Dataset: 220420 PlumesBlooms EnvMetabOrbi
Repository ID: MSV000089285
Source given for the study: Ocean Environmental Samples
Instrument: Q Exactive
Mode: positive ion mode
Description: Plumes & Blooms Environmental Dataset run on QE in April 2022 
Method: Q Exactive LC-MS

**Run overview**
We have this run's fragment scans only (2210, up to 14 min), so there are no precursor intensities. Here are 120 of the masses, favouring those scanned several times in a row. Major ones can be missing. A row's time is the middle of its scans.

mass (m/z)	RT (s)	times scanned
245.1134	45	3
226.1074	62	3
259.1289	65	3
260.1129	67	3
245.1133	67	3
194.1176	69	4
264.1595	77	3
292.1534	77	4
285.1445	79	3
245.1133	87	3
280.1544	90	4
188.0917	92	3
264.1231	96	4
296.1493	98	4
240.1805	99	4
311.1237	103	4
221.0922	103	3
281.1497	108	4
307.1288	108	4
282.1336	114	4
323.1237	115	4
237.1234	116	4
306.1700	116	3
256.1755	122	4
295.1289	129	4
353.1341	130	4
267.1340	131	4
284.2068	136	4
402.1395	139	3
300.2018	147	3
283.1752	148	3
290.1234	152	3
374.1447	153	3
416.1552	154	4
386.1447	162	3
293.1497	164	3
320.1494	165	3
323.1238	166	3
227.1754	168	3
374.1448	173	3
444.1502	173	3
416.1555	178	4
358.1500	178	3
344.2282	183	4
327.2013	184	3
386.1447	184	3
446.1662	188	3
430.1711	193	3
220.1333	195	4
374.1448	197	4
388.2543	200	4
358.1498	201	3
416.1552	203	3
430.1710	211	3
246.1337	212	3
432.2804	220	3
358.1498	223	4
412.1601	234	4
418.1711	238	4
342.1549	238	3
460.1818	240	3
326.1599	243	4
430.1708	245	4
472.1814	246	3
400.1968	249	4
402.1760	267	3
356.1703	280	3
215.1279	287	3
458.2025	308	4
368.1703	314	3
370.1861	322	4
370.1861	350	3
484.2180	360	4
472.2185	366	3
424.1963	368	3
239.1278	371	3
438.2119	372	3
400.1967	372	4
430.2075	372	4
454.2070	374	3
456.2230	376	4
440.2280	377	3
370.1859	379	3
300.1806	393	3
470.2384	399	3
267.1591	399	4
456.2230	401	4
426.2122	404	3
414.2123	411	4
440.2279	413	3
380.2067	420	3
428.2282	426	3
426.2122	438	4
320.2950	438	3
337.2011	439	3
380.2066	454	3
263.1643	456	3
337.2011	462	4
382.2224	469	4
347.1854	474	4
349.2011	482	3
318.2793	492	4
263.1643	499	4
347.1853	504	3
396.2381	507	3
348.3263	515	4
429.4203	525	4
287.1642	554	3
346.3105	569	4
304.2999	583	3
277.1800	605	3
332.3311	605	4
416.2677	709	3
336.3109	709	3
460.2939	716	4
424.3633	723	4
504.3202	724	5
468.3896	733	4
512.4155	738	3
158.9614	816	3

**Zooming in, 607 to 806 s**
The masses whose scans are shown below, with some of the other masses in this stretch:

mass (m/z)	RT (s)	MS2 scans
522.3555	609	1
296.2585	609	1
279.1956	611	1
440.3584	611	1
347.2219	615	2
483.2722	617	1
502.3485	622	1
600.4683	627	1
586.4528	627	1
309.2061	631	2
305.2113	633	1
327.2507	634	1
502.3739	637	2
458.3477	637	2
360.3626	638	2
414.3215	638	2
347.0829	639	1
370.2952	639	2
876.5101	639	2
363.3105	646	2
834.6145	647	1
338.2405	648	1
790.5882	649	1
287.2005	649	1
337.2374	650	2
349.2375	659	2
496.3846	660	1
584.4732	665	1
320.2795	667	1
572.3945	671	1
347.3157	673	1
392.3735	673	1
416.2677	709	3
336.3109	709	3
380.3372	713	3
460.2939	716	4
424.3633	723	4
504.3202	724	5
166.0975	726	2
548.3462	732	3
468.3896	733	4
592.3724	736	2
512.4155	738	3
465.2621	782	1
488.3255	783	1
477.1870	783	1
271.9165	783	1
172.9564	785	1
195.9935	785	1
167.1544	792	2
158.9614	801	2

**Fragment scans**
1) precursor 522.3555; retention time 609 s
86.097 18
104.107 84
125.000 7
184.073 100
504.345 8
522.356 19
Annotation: [M+H]+ of LPC 18:1, C26H52NO7P (rule-based lipid annotation). The chain is known only by its carbons and double bonds.
Assigned peaks: 86.097 C5H12N+; 104.107 C5H14NO+; 125.000 C2H6O4P+; 184.073 C5H15NO4P+; 504.345 C26H51NO6P+ loss of H2O; 522.356 C26H53NO7P+ (precursor)

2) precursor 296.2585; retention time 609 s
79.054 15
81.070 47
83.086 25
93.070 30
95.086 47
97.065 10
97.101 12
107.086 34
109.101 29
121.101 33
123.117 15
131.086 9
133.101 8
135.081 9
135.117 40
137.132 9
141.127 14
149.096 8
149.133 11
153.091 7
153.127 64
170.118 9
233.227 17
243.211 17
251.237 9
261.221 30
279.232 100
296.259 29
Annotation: Composition C18H34NO2+; not identified further. (p = 1.00).
Assigned peaks: 79.054 C6H7+; 81.070 C6H9+; 83.086 C6H11+; 93.070 C7H9+; 95.086 C7H11+; 97.065 C6H9O+ loss of C12H25NO; 97.101 C7H13+ loss of C11H21NO2; 107.086 C8H11+ loss of C10H23NO2; 109.101 C8H13+ loss of C10H21NO2; 121.101 C9H13+ loss of C9H21NO2; 123.117 C9H15+ loss of C9H19NO2; 131.086 C10H11+; 133.101 C10H13+; 135.081 C9H11O+; 135.117 C10H15+ loss of C8H19NO2; 137.132 C10H17+ loss of C8H17NO2; 141.127 C9H17O+ loss of C9H17NO; 149.096 C10H13O+; 149.133 C11H17+ loss of C7H17NO2; 153.091 C9H13O2+ loss of C9H21N; 153.127 C10H17O+ loss of C8H17NO; 170.118 C9H16NO2+ loss of C9H18; 233.227 C17H29+ loss of CH5NO2; 243.211 C18H27+ loss of 2 H2O + NH3; 251.237 C17H31O+ loss of CH3NO; 261.221 C18H29O+ loss of H2O + NH3; 279.232 C18H31O2+ loss of NH3; 296.259 C18H34NO2+ (precursor)

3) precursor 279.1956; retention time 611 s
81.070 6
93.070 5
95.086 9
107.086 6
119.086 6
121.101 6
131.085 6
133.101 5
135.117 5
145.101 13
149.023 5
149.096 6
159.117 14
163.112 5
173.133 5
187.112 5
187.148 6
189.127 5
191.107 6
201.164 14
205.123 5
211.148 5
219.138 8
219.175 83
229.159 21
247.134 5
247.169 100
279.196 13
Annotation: Composition C17H27O3+; not identified further. (p = 1.00).
Assigned peaks: 81.070 C6H9+ loss of C11H18O3; 93.070 C7H9+ loss of C10H18O3; 95.086 C7H11+ loss of C10H16O3; 107.086 C8H11+ loss of C9H16O3; 119.086 C9H11+ loss of C8H16O3; 121.101 C9H13+ loss of C8H14O3; 131.085 C10H11+ loss of C7H16O3; 133.101 C10H13+ loss of C7H14O3; 135.117 C10H15+ loss of C7H12O3; 145.101 C11H13+ loss of C6H14O3; 149.096 C10H13O+ loss of C7H14O2; 159.117 C12H15+ loss of C5H12O3; 163.112 C11H15O+ loss of C6H12O2; 173.133 C13H17+ loss of C4H10O3; 187.148 C14H19+ loss of C3H8O3; 189.127 C13H17O+ loss of C4H10O2; 191.107 C12H15O2+ loss of C5H12O; 201.164 C15H21+ loss of C2H6O3; 205.123 C13H17O2+ loss of C4H10O; 211.148 C16H19+; 219.138 C14H19O2+ loss of C3H8O; 219.175 C15H23O+ loss of C2H4O2; 229.159 C16H21O+; 247.169 C16H23O2+ loss of CH4O; 279.196 C17H27O3+ (precursor)

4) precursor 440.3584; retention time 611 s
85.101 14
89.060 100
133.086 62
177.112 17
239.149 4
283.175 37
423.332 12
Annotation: Likely formula C22H46O7 ([M+NH4]+, ion C22H50NO7+). (p = 0.99).
Chance of each structure for C22H46O7 [M+NH4]+: CCCCCCCCCCOCCOCCOCCOCCOCCOCCO: 45%; CC(C)CCCCCCCOCCOCCOCCOCCOCCOCCO: 6%; none of these: 49%
Assigned peaks: 85.101 C6H13+; 89.060 C4H9O2+; 133.086 C6H13O3+; 177.112 C8H17O4+; 239.149 C10H23O6+; 283.175 C12H27O7+ loss of C10H23N; 423.332 C22H47O7+ loss of NH3

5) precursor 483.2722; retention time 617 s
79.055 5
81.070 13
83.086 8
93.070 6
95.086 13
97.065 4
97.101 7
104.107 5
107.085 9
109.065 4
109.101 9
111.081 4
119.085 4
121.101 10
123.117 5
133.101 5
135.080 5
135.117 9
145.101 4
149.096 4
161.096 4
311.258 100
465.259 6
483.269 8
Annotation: Likely formula C22H43O9P ([M+H]+, ion C22H44O9P+). (p = 0.96). Class: Glycerophospholipids.
Assigned peaks: 79.055 C6H7+; 81.070 C6H9+; 83.086 C6H11+; 93.070 C7H9+; 95.086 C7H11+; 97.065 C6H9O+; 97.101 C7H13+; 107.085 C8H11+; 109.065 C7H9O+; 109.101 C8H13+; 111.081 C7H11O+; 119.085 C9H11+; 121.101 C9H13+; 123.117 C9H15+; 133.101 C10H13+; 135.080 C9H11O+; 135.117 C10H15+; 145.101 C11H13+; 149.096 C10H13O+; 161.096 C11H13O+; 311.258 C19H35O3+ loss of C3H9O6P; 483.269 C22H44O9P+ (precursor)

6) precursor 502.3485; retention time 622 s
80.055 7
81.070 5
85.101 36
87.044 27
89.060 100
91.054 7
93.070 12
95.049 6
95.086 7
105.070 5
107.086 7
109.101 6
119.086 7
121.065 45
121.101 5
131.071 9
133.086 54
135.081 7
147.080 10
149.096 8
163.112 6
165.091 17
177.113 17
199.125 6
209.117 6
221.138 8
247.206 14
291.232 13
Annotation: Fragments with one fitting formula: 165.091 C10H13O2+, 163.112 C11H15O+, 149.096 C10H13O+, 135.081 C9H11O+, 133.086 C6H13O3+, 131.071 C6H11O3+, 121.101 C9H13+, 121.065 C8H9O+, 119.086 C9H11+, 109.101 C8H13+, 107.086 C8H11+, 95.086 C7H11+, 95.049 C6H7O+, 93.070 C7H9+, 91.054 C7H7+, 89.060 C4H9O2+, 87.044 C4H7O2+, 85.101 C6H13+, 81.070 C6H9+. Often a marker: 133.086 (polyethylene glycol unit), 89.060 (polyethylene glycol unit); isomers are possible. Tentative formulas, best first: C25H48N3O7+ 0.21.

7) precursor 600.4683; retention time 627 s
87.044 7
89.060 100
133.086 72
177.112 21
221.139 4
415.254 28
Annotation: [M+NH4]+ of C30H62O10; probably Polidocanol, CCCCCCCCCCCCOCCOCCOCCOCCOCCOCCOCCOCCOCCO or a near isomer. (p = 0.86).
Assigned peaks: 87.044 C4H7O2+; 89.060 C4H9O2+; 133.086 C6H13O3+; 177.112 C8H17O4+; 221.139 C10H21O5+; 415.254 C18H39O10+ loss of C12H27N

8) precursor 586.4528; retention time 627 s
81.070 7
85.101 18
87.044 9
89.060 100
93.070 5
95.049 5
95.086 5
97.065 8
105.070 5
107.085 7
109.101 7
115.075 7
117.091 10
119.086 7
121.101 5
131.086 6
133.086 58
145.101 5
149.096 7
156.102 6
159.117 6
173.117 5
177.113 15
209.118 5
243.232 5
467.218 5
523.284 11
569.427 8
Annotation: Tentatively CCCCCCCCCCCOCCOCCOCCOCCOCCOCCOCCOCCOCCO or a related isomer (C29H60O10, [M+NH4]+). (p = 0.64).
Assigned peaks: 81.070 C6H9+; 85.101 C6H13+; 87.044 C4H7O2+; 89.060 C4H9O2+; 93.070 C7H9+; 95.049 C6H7O+; 95.086 C7H11+; 97.065 C6H9O+; 105.070 C8H9+; 107.085 C8H11+; 109.101 C8H13+; 115.075 C6H11O2+; 117.091 C6H13O2+; 119.086 C9H11+; 121.101 C9H13+; 131.086 C10H11+; 133.086 C6H13O3+; 145.101 C11H13+; 149.096 C10H13O+; 156.102 C8H14NO2+; 159.117 C12H15+; 173.117 C9H17O3+; 177.113 C8H17O4+; 209.118 C12H17O3+; 243.232 C15H31O2+; 569.427 C29H61O10+ loss of NH3

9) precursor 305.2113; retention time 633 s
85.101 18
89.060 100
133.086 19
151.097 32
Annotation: Composition C19H29O3+; not identified further. This scan alone may not settle the call. (p = 0.94).
Assigned peaks: 85.101 C6H13+

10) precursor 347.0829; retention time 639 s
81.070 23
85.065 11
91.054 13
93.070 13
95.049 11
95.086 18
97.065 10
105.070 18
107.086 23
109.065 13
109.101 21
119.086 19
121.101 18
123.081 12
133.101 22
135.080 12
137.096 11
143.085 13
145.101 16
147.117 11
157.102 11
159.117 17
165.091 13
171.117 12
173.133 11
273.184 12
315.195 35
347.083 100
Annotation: Fragments with one fitting formula: 145.101 C11H13+, 143.085 C11H11+, 137.096 C9H13O+, 135.080 C9H11O+, 133.101 C10H13+, 123.081 C8H11O+, 121.101 C9H13+, 119.086 C9H11+, 109.101 C8H13+, 109.065 C7H9O+, 107.086 C8H11+, 105.070 C8H9+, 97.065 C6H9O+, 95.086 C7H11+, 95.049 C6H7O+, 93.070 C7H9+, 91.054 C7H7+, 85.065 C5H9O+, 81.070 C6H9+. Often a marker: 91.054 (benzyl or tropylium); isomers are possible.

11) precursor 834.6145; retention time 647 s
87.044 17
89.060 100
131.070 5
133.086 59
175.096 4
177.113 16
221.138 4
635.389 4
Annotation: Tentatively CCCCCCCCCCCCCOCCOCCOCCOCCOCCOCCOCCOCCOCCOCCOCCOCCOCCOCCO or a related isomer (C41H84O15, [M+NH4]+). (p = 0.68).
Assigned peaks: 87.044 C4H7O2+; 89.060 C4H9O2+; 131.070 C6H11O3+; 133.086 C6H13O3+; 175.096 C8H15O4+; 177.113 C8H17O4+; 221.138 C10H21O5+

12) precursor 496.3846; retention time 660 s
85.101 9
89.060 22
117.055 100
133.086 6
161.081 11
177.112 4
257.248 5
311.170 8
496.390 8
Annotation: [M+NH4]+ of C25H50O8; probably CCCCCCCCCCCCOCCOCCOCCOCCOCCOCC(=O)OC or a near isomer. (p = 0.74).
Assigned peaks: 85.101 C6H13+; 89.060 C4H9O2+; 117.055 C5H9O3+; 133.086 C6H13O3+; 161.081 C7H13O4+; 177.112 C8H17O4+; 257.248 C16H33O2+; 311.170 C13H27O8+ loss of C12H27N; 496.390 C25H54NO8+ (precursor)

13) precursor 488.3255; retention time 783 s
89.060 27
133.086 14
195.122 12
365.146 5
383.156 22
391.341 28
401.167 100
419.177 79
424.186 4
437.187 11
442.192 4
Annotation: Composition C22H50NO8S+; not identified further. This scan alone may not settle the call. Some main peaks are unassigned, so the spectrum may be mixed.

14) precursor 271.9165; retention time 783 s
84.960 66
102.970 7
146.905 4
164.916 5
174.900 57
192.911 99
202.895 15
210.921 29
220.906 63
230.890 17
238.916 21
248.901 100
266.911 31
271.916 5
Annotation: Reads as inorganic or metal-containing ion. (p = 0.80)

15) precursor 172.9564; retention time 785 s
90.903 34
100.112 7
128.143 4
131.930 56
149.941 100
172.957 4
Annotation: Reads as inorganic or metal-containing ion. (p = 0.80)

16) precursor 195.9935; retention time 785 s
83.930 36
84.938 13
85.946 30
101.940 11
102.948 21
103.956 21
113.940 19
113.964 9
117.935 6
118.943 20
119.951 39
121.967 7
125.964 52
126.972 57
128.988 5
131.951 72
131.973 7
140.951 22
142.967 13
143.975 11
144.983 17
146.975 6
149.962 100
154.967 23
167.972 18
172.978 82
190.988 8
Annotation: Reads as inorganic or metal-containing ion. (p = 0.80)

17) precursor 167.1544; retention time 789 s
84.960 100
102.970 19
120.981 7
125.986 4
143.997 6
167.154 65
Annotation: Best ion formula, uncertain: C10H19N2+. This spectrum alone may not be enough to confirm it. Some main peaks are unassigned, so the spectrum may be mixed.

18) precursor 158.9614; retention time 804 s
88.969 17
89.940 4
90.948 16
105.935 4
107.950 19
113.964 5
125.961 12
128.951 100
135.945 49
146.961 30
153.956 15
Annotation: Reads as salt cluster ion. (p = 0.80)

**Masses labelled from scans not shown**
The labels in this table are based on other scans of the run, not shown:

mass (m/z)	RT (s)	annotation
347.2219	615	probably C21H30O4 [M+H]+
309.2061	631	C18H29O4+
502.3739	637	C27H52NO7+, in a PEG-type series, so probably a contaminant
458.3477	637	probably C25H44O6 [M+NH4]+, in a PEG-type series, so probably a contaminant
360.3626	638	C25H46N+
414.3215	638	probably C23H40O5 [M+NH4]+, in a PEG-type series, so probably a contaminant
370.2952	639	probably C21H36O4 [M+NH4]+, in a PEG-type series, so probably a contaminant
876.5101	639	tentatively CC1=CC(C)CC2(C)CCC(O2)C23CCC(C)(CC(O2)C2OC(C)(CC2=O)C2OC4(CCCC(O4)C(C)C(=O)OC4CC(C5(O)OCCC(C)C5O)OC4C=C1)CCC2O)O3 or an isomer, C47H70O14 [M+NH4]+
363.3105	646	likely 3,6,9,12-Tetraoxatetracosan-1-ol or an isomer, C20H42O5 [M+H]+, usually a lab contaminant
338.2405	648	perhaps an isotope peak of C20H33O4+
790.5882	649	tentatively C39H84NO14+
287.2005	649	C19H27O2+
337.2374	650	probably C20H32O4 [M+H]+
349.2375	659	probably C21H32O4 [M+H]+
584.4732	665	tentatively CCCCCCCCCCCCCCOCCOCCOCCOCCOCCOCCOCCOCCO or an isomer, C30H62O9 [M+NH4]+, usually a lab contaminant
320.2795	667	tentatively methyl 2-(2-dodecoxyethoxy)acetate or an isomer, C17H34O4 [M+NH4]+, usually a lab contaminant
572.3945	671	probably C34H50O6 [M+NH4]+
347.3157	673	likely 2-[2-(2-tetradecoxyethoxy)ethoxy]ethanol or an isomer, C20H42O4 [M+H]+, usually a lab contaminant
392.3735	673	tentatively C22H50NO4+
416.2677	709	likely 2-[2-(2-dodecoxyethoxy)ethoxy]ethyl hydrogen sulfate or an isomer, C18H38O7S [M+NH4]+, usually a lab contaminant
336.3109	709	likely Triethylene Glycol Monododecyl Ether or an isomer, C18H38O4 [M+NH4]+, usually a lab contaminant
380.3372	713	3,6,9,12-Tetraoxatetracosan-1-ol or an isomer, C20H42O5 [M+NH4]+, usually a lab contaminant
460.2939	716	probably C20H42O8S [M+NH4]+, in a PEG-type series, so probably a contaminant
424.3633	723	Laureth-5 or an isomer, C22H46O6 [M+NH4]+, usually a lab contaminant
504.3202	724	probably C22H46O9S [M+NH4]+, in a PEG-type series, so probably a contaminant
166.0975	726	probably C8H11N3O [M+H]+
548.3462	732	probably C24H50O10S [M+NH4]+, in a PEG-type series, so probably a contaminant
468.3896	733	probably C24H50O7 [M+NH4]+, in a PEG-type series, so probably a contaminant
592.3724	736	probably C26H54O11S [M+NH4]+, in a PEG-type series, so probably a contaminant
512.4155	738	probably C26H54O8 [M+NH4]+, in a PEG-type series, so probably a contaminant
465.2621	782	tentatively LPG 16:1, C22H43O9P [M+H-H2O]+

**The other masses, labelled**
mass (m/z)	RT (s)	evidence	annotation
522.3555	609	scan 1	LPC 18:1, C26H52NO7P [M+H]+
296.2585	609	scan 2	C18H34NO2+
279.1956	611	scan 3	C17H27O3+
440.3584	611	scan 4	probably C22H46O7 [M+NH4]+
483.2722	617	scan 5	probably C22H43O9P [M+H]+
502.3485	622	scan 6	unknown
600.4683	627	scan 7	likely Polidocanol or an isomer, C30H62O10 [M+NH4]+, usually a lab contaminant
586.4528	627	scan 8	tentatively CCCCCCCCCCCOCCOCCOCCOCCOCCOCCOCCOCCOCCO or an isomer, C29H60O10 [M+NH4]+, usually a lab contaminant
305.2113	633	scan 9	probably C19H29O3+
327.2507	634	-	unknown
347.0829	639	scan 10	unknown
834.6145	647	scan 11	tentatively CCCCCCCCCCCCCOCCOCCOCCOCCOCCOCCOCCOCCOCCOCCOCCOCCOCCOCCO or an isomer, C41H84O15 [M+NH4]+, usually a lab contaminant
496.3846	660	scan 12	likely CCCCCCCCCCCCOCCOCCOCCOCCOCCOCC(=O)OC or an isomer, C25H50O8 [M+NH4]+, usually a lab contaminant
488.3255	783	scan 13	probably C22H50NO8S+ (the spectrum may be mixed)
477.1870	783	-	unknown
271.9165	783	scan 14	probably an inorganic or metal-containing ion
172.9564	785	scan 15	probably an inorganic or metal-containing ion
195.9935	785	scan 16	probably an inorganic or metal-containing ion
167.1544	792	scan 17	tentatively C10H19N2+ (the spectrum may be mixed)
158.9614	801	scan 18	probably a salt cluster ion